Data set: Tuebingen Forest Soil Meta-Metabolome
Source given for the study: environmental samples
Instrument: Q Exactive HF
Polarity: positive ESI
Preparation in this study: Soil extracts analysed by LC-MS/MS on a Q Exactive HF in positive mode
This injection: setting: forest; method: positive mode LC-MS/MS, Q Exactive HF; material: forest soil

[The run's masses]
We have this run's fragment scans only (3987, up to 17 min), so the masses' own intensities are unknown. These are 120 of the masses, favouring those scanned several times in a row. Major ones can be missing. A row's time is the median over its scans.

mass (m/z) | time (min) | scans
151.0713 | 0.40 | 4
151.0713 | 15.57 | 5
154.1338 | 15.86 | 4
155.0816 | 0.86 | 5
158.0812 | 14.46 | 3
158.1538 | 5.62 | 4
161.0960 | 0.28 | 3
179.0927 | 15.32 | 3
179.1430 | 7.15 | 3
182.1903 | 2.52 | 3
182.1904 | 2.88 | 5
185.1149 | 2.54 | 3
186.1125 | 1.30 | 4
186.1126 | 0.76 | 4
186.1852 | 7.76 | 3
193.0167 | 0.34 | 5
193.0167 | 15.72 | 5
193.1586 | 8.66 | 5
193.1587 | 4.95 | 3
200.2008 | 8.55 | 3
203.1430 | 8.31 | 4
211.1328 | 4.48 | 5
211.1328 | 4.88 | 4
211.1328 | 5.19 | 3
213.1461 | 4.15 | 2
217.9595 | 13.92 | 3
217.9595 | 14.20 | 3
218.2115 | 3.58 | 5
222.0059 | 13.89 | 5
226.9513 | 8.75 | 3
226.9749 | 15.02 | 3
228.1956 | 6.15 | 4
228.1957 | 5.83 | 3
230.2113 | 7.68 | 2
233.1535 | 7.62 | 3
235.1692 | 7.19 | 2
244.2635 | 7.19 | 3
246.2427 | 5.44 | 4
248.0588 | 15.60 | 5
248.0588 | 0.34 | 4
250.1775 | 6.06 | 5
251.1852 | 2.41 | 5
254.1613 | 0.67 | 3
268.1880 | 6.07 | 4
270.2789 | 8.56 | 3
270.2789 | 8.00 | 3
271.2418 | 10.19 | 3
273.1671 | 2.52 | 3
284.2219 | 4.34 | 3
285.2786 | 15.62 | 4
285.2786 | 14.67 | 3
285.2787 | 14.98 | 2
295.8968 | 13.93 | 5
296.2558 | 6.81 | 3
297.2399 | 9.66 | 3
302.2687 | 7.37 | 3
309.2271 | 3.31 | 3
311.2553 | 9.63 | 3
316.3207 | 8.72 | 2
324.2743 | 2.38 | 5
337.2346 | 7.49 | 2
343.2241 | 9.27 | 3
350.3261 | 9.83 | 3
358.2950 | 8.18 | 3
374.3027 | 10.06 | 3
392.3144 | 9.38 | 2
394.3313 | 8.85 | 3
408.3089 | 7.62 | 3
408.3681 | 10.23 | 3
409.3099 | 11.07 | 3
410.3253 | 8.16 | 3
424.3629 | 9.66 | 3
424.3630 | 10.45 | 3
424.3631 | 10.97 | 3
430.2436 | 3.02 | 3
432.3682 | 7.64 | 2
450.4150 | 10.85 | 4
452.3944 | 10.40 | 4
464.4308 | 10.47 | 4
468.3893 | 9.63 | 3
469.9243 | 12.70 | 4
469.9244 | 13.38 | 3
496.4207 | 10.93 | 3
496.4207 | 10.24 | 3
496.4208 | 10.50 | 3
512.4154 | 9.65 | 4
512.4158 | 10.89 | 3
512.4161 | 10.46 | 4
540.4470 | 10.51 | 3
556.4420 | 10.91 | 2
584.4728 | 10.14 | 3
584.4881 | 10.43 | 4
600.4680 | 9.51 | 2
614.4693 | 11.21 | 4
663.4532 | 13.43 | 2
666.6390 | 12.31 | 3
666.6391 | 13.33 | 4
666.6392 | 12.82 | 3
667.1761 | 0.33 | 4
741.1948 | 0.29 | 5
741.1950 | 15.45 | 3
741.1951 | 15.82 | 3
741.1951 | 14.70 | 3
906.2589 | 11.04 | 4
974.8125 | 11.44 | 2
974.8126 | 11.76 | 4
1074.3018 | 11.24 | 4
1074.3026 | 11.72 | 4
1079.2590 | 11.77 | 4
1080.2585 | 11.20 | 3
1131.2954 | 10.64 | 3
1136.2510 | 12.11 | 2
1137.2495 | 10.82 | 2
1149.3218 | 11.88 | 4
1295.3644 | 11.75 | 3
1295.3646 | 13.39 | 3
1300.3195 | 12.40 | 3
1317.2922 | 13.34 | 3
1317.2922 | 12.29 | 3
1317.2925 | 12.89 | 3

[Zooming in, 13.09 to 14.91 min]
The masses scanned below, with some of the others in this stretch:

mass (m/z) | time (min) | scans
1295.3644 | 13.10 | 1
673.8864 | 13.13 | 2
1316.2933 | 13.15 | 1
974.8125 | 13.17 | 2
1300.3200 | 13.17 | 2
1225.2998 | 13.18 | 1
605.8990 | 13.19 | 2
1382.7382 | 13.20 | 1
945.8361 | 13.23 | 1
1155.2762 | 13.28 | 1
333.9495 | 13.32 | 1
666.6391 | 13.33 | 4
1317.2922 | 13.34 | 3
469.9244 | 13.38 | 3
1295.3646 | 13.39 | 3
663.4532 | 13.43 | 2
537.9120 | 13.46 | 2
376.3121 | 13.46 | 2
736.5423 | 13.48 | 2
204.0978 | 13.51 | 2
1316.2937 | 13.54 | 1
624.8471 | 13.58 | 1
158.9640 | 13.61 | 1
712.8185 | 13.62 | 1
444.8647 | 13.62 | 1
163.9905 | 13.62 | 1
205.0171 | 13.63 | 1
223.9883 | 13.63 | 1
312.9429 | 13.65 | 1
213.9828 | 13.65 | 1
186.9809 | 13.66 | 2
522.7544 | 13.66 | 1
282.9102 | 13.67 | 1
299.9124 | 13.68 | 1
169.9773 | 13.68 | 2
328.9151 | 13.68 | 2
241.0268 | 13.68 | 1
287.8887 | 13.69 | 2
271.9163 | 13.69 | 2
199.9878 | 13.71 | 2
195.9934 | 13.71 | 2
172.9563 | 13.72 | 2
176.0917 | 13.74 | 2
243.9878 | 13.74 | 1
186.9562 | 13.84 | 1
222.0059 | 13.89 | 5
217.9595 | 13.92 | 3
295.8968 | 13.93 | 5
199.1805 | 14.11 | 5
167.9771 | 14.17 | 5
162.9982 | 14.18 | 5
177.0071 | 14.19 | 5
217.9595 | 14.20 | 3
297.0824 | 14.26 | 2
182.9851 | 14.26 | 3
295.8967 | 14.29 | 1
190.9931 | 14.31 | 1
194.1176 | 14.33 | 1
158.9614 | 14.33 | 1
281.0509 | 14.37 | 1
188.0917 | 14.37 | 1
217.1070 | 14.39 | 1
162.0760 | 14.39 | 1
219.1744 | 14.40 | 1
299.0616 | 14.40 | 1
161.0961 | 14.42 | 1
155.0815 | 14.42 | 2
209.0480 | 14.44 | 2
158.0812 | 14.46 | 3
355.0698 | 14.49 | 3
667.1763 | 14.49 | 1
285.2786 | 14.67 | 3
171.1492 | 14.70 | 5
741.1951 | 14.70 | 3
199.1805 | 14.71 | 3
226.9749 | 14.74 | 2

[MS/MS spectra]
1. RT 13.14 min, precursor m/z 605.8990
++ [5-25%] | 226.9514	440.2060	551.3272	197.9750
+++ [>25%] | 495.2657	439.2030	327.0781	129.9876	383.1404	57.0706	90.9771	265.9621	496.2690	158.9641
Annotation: Reads as inorganic or metal-containing ion. A better scan would help confirm this.

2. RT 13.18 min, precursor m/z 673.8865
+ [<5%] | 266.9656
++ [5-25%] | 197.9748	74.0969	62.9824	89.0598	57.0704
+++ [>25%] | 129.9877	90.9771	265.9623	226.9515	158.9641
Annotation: Reads as inorganic or metal-containing ion.

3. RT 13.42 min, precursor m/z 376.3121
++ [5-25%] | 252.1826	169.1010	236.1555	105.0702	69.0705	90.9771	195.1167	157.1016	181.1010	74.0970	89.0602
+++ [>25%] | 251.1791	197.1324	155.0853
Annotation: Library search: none. No formula scored well. By mass alone: 157.1016 C12H13+, 105.0702 C8H9+, 89.0602 C4H9O2+, 74.0970 C4H12N+, 69.0705 C5H9+.

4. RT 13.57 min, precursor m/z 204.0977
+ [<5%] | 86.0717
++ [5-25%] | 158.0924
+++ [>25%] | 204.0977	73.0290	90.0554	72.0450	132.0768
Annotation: Best ion formula, uncertain: C7H14N3O4+.
Peaks: 204.0977 = precursor; 158.0924 = C6H12N3O2+ (CH2O2 lost); 132.0768 = C4H10N3O2+ (C3H4O2 lost); 90.0554 = C3H8NO2+; 86.0717 = C3H8N3+; 73.0290 = C3H5O2+; 72.0450 = C3H6NO+

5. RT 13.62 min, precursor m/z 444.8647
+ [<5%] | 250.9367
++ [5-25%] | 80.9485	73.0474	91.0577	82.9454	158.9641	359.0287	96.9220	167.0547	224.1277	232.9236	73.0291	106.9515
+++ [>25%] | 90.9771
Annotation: Reads as inorganic or metal-containing ion.

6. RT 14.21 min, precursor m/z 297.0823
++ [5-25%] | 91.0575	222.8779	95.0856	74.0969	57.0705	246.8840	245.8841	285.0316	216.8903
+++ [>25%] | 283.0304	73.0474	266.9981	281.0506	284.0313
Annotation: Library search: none. No formula scored well. By mass alone: 95.0856 C7H11+, 74.0969 C4H12N+, 57.0705 C4H9+.

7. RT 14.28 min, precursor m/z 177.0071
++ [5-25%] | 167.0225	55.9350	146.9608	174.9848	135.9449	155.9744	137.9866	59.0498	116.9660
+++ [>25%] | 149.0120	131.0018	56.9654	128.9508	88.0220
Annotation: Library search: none. No formula scored well. Mass differences fit CO to 149.0120, CH2O2 to 131.0018.

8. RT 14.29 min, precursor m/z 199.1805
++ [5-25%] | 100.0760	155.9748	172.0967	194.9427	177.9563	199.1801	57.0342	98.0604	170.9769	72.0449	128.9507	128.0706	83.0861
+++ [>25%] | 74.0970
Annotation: Ion C11H23N2O+, likely [M+H]+ of C11H22N2O; structure open. Likely class: Organic carbonic acids and derivatives. A better scan would help confirm this.
Peaks: 199.1801 = precursor; 100.0760 = C5H10NO+ (C6H13N lost); 98.0604 = C5H8NO+; 83.0861 = C6H11+; 74.0970 = C4H12N+; 72.0449 = C3H6NO+; 57.0342 = C3H5O+
Possible structures for C11H22N2O [M+H]+ (probability): 3-cyclohexyl-1,1-diethylurea, CCN(CC)C(=O)NC1CCCCC1, p=0.41; not listed, p=0.59

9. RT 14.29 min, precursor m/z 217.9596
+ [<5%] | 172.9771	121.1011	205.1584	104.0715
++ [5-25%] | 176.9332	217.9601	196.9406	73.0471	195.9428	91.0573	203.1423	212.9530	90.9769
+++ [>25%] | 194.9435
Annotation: Reads as inorganic or metal-containing ion. A better scan would help confirm this.

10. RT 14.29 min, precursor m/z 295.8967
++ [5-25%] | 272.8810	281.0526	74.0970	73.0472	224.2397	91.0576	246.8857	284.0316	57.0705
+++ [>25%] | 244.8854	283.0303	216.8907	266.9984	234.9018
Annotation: Reads as inorganic or metal-containing ion.

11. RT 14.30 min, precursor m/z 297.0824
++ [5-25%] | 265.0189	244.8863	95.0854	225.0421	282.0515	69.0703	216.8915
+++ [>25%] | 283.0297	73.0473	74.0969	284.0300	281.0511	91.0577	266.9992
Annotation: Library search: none. No formula scored well. By mass alone: 95.0854 C7H11+, 74.0969 C4H12N+, 69.0703 C5H9+.

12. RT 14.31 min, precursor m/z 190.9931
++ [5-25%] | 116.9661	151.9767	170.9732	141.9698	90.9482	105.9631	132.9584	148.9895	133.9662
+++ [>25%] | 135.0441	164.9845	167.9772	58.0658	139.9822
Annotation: Reads as inorganic or metal-containing ion.

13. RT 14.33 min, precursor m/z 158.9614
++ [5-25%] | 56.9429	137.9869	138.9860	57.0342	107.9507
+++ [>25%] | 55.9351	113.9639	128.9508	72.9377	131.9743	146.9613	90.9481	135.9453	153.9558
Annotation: Reads as salt cluster ion.

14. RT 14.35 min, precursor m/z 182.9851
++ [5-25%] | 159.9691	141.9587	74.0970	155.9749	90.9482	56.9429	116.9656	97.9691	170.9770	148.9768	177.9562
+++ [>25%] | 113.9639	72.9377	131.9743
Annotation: Reads as inorganic or metal-containing ion.

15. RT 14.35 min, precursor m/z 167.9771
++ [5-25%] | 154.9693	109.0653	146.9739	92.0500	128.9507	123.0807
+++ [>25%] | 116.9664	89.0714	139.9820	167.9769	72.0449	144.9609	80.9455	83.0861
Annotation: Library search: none. No formula scored well. Mass differences fit CO to 139.9820.

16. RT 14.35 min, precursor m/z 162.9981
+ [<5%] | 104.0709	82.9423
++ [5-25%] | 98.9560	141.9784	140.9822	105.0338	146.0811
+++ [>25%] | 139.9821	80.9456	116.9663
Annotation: Reads as inorganic or metal-containing ion.

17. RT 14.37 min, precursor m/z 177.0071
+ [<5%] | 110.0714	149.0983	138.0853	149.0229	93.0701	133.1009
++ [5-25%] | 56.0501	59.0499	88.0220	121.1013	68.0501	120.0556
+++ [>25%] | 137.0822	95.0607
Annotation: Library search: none. No formula scored well. By mass alone: 68.0501 C4H6N+, 56.0501 C3H6N+.

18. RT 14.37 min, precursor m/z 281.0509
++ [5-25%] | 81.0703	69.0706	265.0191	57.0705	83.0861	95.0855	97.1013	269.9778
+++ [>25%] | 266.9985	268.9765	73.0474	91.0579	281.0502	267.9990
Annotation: Probably not a sample metabolite as such: magnesium adduct ion, MgC8H16NO6Cl+.

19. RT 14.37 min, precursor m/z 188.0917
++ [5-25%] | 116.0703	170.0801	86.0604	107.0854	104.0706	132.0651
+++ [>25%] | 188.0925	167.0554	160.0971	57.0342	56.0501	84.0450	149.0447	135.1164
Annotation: Best ion formula, uncertain: C8H14NO4+.
Peaks: 188.0925 = precursor; 160.0971 = C7H14NO3+ (CO lost); 132.0651 = C5H10NO3+ (C3H4O lost); 116.0703 = C5H10NO2+ (C3H4O2 lost); 104.0706 = C4H10NO2+ (C4H4O2 lost); 86.0604 = C4H8NO+; 84.0450 = C4H6NO+; 57.0342 = C3H5O+; 56.0501 = C3H6N+

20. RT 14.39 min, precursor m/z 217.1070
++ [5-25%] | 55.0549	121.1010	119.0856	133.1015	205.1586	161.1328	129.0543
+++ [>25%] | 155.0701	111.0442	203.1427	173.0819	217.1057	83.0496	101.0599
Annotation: Best ion formula, uncertain: C10H17O5+.
Peaks: 217.1057 = precursor; 173.0819 = C8H13O4+ (C2H4O lost); 155.0701 = C8H11O3+ (C2H6O2 lost); 129.0543 = C6H9O3+ (C4H8O2 lost); 121.1010 = C9H13+ (CH4O5 lost); 119.0856 = C9H11+; 111.0442 = C6H7O2+; 101.0599 = C5H9O2+; 83.0496 = C5H7O+; 55.0549 = C4H7+
Possible structures for C10H16O5 [M+H]+ (probability): Lactone G (AA-DEG), O=C1CCCCC(=O)OCCOCCO1, p=0.31; not listed, p=0.69

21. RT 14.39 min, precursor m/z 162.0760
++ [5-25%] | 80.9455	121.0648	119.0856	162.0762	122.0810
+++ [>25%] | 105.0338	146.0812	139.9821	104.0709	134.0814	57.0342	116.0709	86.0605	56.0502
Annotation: Ion C6H12NO4+, likely [M+H]+ of C6H11NO4; structure open.

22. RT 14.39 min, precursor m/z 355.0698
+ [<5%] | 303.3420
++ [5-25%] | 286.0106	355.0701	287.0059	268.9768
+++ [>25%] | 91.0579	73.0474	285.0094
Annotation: Reads as siloxane background ion.

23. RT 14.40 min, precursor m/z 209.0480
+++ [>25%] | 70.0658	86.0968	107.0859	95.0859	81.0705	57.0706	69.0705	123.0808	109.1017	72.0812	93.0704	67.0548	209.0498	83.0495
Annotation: Reads as siloxane background ion. A better scan would help confirm this.

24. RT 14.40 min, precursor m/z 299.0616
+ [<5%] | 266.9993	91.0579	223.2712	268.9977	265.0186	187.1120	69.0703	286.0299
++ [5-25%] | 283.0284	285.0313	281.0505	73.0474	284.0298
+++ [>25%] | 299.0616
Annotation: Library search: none. No formula scored well. By mass alone: 69.0703 C5H9+.

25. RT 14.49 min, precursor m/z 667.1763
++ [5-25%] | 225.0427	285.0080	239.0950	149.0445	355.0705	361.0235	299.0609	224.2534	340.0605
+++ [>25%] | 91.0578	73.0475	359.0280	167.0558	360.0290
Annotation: Reads as siloxane background ion.

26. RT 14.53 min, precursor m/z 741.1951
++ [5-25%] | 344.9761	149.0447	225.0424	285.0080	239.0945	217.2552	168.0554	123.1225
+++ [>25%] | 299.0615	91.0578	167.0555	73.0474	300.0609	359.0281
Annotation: Reads as siloxane background ion.

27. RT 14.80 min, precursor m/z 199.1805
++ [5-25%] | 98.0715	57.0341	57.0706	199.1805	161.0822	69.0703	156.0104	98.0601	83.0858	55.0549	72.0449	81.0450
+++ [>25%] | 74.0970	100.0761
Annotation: Ion C11H23N2O+, likely [M+H]+ of C11H22N2O; structure open. A better scan would help confirm this.
Peaks: 199.1805 = precursor; 100.0761 = C5H10NO+ (C6H13N lost); 98.0601 = C5H8NO+; 83.0858 = C6H11+; 81.0450 = C4H5N2+; 74.0970 = C4H12N+; 72.0449 = C3H6NO+; 69.0703 = C5H9+; 57.0706 = C4H9+; 57.0341 = C3H5O+; 55.0549 = C4H7+
Possible structures for C11H22N2O [M+H]+ (probability): 3-cyclohexyl-1,1-diethylurea, CCN(CC)C(=O)NC1CCCCC1, p=0.18; not listed, p=0.82

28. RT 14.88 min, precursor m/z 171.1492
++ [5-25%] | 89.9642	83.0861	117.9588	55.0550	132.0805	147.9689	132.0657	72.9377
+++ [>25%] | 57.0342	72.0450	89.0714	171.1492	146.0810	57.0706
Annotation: Ion C9H19N2O+, likely [M+H]+ of C9H18N2O; structure open.
Peaks: 171.1492 = precursor; 89.0714 = C3H9N2O+ (C6H10 lost); 83.0861 = C6H11+ (C3H8N2O lost); 72.0450 = C3H6NO+ (C6H13N lost); 57.0706 = C4H9+; 57.0342 = C3H5O+; 55.0550 = C4H7+

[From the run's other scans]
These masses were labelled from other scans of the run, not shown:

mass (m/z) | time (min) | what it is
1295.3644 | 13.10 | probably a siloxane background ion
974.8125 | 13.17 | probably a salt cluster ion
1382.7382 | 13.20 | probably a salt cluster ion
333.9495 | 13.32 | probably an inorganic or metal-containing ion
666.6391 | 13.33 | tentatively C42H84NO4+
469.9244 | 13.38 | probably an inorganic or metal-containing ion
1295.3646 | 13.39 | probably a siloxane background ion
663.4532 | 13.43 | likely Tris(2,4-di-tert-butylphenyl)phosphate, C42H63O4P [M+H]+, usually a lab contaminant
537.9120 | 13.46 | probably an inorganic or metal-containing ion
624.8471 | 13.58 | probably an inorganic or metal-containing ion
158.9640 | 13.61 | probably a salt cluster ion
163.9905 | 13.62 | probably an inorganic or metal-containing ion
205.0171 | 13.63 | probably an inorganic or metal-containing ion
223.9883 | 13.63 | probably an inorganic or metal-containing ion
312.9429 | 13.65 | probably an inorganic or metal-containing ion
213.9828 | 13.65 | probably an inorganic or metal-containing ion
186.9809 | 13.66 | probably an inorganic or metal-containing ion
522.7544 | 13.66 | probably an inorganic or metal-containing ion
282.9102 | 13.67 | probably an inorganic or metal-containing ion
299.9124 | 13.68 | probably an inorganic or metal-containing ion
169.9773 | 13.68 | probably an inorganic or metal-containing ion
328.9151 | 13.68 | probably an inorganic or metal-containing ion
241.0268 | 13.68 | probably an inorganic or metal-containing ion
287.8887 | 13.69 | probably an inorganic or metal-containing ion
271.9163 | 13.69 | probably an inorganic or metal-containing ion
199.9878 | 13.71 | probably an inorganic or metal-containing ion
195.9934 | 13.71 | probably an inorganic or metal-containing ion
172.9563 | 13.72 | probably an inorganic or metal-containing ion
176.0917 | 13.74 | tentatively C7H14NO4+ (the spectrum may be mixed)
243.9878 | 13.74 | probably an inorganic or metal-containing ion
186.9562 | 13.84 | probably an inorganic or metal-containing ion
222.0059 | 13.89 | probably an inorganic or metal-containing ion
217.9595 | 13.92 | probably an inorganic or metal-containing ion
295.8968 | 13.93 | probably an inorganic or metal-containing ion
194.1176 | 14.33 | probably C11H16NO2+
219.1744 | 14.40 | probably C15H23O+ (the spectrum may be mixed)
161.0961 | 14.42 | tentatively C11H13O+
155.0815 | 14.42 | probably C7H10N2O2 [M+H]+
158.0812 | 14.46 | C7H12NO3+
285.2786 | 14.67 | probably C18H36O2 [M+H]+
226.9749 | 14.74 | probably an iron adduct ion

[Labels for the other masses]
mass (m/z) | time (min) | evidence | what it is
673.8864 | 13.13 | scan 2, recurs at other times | probably an inorganic or metal-containing ion (perhaps background, or a peak's tail)
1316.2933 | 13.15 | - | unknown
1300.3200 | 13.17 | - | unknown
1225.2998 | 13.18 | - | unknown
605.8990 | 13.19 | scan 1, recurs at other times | probably an inorganic or metal-containing ion (perhaps background, or a peak's tail)
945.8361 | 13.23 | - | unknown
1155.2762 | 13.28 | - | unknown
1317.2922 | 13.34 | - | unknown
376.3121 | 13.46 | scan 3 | unknown
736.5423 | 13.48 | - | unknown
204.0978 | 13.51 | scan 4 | tentatively C7H14N3O4+
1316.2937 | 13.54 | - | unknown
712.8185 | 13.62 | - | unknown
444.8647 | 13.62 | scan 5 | probably an inorganic or metal-containing ion
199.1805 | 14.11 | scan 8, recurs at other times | probably C11H22N2O [M+H]+ (perhaps background, or a peak's tail)
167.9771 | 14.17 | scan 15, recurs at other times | unknown (perhaps background, or a peak's tail)
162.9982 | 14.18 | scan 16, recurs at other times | probably an inorganic or metal-containing ion (perhaps background, or a peak's tail)
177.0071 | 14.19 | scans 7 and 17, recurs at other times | unknown (perhaps background, or a peak's tail)
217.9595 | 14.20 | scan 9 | probably an inorganic or metal-containing ion
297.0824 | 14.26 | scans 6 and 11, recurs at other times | unknown (perhaps background, or a peak's tail)
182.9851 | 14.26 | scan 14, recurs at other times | probably an inorganic or metal-containing ion (perhaps background, or a peak's tail)
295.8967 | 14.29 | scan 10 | probably an inorganic or metal-containing ion
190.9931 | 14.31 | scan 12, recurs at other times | probably an inorganic or metal-containing ion (perhaps background, or a peak's tail)
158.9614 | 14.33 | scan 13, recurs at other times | probably a salt cluster ion (perhaps background, or a peak's tail)
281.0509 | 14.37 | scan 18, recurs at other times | probably a magnesium adduct ion (perhaps background, or a peak's tail)
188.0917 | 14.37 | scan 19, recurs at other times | tentatively C8H14NO4+ (perhaps background, or a peak's tail)
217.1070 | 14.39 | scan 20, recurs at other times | tentatively C10H17O5+ (perhaps background, or a peak's tail)
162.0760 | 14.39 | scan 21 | probably C6H11NO4 [M+H]+
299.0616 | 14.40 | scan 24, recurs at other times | unknown (perhaps background, or a peak's tail)
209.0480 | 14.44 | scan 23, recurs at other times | probably a siloxane background ion (perhaps background, or a peak's tail)
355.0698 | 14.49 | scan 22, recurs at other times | probably a siloxane background ion (perhaps background, or a peak's tail)
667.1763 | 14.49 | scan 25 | probably a siloxane background ion
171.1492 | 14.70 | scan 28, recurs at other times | probably C9H18N2O [M+H]+ (perhaps background, or a peak's tail)
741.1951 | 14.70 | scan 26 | probably a siloxane background ion
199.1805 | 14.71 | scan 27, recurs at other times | probably C11H22N2O [M+H]+ (perhaps background, or a peak's tail)